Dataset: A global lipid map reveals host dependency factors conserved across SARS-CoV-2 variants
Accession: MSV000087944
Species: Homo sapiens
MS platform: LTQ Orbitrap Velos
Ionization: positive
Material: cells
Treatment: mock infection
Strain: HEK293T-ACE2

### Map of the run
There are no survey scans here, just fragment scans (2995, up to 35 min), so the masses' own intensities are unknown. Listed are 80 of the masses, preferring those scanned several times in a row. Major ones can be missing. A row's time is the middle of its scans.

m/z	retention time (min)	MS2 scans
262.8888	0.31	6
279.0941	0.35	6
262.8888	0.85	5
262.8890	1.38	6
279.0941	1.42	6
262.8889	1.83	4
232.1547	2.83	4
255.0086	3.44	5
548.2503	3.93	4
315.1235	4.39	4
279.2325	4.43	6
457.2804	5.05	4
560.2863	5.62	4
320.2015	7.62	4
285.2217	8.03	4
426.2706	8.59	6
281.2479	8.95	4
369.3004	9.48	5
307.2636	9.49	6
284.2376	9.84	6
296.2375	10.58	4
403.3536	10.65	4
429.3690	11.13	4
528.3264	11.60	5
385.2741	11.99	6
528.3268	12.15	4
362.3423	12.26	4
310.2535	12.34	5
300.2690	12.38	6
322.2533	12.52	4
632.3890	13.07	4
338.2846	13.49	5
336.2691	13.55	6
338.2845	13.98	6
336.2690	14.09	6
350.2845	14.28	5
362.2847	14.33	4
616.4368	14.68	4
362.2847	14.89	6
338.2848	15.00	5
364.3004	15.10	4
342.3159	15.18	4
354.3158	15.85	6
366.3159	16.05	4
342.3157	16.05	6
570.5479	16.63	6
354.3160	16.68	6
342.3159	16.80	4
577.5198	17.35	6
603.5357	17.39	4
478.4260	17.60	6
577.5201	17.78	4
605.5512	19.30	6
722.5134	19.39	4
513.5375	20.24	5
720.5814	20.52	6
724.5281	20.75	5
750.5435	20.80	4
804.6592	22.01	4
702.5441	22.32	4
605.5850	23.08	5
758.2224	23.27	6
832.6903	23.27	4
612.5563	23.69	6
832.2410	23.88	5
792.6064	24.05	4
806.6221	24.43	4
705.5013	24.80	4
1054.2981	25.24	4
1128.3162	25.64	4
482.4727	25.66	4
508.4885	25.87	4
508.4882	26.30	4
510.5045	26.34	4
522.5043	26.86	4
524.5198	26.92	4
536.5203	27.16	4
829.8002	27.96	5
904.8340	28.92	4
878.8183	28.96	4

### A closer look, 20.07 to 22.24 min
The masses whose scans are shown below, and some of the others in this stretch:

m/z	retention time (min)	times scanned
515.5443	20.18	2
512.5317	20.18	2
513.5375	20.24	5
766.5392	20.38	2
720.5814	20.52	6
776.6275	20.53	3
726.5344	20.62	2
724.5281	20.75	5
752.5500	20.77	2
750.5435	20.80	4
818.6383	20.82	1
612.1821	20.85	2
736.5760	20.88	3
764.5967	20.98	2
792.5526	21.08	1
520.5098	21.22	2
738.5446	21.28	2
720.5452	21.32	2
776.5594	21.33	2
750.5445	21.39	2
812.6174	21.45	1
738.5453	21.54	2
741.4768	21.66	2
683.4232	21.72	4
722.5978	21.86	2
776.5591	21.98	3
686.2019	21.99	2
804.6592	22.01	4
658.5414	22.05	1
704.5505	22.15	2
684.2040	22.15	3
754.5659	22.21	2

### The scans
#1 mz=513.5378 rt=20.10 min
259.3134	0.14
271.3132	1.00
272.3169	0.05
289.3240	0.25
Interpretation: Reads as inorganic or metal-containing ion. A better scan would help confirm this. Estimated probability 0.78.

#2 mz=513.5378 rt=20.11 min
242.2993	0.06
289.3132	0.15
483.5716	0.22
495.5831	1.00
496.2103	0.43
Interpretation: Reads as inorganic or metal-containing ion. A better scan would help confirm this. Estimated probability 0.78.

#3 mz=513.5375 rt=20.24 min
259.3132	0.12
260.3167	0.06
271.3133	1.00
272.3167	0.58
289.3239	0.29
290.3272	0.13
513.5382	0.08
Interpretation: Reads as inorganic or metal-containing ion. A better scan would help confirm this. Estimated probability 0.78.

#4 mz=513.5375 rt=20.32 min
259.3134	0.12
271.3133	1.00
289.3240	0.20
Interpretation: Reads as inorganic or metal-containing ion. A better scan would help confirm this. Estimated probability 0.78.

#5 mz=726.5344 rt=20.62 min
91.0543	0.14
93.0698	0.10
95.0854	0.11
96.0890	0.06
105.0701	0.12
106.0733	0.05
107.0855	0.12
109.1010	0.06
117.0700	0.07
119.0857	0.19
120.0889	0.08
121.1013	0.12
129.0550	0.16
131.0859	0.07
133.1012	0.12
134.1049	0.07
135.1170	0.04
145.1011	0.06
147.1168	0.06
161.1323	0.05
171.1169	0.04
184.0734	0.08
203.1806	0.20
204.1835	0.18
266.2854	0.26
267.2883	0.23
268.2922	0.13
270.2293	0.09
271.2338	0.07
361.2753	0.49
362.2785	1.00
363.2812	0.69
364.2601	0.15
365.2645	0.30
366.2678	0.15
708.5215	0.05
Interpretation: Tentative composition C41H75NO7P+. Estimated probability 0.87. Class: Glycerophospholipids. The selected precursor is its M+2 isotope peak.

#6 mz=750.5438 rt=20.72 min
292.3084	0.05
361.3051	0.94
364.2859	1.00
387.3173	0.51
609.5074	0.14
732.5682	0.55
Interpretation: Ion formula C43H77NO7P+; adduct and structure open. A better scan would help confirm this.

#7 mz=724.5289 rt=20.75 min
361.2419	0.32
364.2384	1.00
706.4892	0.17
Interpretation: Ion formula C41H75NO7P+; adduct and structure open. Estimated probability 0.98. Class: Glycerophospholipids. A better scan would help confirm this.
Peaks: 361.2419 C25H31NO+•

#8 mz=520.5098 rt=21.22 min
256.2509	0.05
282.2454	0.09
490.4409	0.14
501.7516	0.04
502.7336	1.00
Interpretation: Tentative composition C34H66NO2+. Some main peaks are unassigned, so the spectrum may be mixed.

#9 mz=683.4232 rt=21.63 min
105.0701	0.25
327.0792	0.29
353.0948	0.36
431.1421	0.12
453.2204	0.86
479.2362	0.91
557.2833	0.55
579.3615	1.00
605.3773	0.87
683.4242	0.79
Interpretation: Candidate ion formulas, none certain: C34H59N4O10+, score 0.62. If right, neutral C34H58N4O10, [M+H]+. Under C34H59N4O10+: fragments: 605.3773 C28H53N4O10+, 579.3615 C26H51N4O10+, 557.2833 C25H41N4O10+, 479.2362 C19H35N4O10+, 453.2204 C17H33N4O10+, 431.1421 C16H23N4O10+, 353.0948 C10H17N4O10+, 327.0792 C8H15N4O10+, 105.0701 C8H9+. Losses from the precursor: C6H6 to 605.3773.

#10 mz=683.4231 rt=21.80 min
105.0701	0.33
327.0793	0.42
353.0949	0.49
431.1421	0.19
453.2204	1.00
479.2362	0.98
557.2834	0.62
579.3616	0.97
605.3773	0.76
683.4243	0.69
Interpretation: Candidate ion formulas, none certain: C34H59N4O10+, score 0.63. If right, neutral C34H58N4O10, [M+H]+. Under C34H59N4O10+: assigned product ions: 605.3773 C28H53N4O10+, 579.3616 C26H51N4O10+, 557.2834 C25H41N4O10+, 479.2362 C19H35N4O10+, 453.2204 C17H33N4O10+, 431.1421 C16H23N4O10+, 353.0949 C10H17N4O10+, 327.0793 C8H15N4O10+, 105.0701 C8H9+. Losses from the precursor: C6H6 to 605.3773.

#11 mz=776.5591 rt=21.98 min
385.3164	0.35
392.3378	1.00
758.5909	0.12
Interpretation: Tentative composition C45H79NO7P+.

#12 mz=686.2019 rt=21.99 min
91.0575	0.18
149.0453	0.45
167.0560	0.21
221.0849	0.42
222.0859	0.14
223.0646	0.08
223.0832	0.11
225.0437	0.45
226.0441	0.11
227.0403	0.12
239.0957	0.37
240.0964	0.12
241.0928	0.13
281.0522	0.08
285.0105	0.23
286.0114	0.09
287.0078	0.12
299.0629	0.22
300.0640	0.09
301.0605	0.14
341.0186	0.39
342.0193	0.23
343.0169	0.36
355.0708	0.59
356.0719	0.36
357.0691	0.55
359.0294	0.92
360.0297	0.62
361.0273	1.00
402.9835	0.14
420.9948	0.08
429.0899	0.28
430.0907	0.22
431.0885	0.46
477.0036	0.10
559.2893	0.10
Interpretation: Reads as siloxane background ion. Estimated probability 0.95.

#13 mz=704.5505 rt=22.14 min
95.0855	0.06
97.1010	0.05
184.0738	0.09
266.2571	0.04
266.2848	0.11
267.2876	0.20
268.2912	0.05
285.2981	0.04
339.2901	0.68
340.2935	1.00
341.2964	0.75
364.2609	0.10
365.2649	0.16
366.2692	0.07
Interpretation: Small ions: 97.1010 C7H13+, 95.0855 C7H11+.

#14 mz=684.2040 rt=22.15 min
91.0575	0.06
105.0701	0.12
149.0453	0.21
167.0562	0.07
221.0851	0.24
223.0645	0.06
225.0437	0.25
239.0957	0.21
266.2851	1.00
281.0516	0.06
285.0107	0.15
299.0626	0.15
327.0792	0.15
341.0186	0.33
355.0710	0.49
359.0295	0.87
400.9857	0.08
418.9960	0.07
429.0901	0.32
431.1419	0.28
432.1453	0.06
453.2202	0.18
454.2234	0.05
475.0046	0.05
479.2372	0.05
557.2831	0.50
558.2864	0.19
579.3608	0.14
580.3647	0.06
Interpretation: Reads as siloxane background ion. Estimated probability 0.95.

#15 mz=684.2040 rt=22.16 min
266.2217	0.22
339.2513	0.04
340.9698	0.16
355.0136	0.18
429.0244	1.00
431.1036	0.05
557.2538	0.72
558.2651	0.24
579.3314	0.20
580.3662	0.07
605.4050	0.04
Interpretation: Reads as siloxane background ion. A better scan would help confirm this. Estimated probability 0.93.

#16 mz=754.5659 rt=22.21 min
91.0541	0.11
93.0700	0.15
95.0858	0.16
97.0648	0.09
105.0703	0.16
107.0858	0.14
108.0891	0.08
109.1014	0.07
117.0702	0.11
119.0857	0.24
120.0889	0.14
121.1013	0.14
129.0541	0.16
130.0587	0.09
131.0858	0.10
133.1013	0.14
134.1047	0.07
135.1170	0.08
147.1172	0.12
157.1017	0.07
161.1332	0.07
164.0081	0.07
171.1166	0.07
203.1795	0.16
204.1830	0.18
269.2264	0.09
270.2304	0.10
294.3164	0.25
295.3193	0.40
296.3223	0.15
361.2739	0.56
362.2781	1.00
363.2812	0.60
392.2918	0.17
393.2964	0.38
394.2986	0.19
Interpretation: Small ions: 161.1332 C12H17+, 157.1017 C12H13+, 147.1172 C11H15+, 135.1170 C10H15+, 133.1013 C10H13+, 131.0858 C10H11+, 121.1013 C9H13+, 119.0857 C9H11+, 117.0702 C9H9+, 109.1014 C8H13+, 107.0858 C8H11+, 105.0703 C8H9+, 97.0648 C6H9O+, 95.0858 C7H11+, 93.0700 C7H9+, 91.0541 C7H7+.

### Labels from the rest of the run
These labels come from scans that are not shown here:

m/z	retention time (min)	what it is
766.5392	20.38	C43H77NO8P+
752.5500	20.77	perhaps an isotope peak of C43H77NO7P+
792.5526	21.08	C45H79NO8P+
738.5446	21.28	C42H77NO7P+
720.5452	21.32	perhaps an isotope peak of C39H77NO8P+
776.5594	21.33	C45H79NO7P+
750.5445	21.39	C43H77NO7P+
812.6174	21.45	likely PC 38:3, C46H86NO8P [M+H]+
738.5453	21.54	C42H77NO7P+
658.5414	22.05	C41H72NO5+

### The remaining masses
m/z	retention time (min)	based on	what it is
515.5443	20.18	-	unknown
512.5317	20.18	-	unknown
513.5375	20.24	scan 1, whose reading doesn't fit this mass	unknown
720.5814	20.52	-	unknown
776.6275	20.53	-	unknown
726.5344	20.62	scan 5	perhaps an isotope peak of C41H75NO7P+
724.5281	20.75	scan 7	probably C41H75NO7P+
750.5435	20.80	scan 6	probably C43H77NO7P+
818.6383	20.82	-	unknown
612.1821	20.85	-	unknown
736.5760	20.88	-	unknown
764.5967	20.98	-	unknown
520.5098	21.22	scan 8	tentatively C34H66NO2+ (the spectrum may be mixed)
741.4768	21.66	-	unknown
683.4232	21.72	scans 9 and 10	unknown
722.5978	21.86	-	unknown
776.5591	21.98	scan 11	tentatively C45H79NO7P+
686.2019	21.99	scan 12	probably a siloxane background ion
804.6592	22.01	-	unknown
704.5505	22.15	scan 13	unknown
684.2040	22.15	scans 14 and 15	probably a siloxane background ion
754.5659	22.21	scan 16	unknown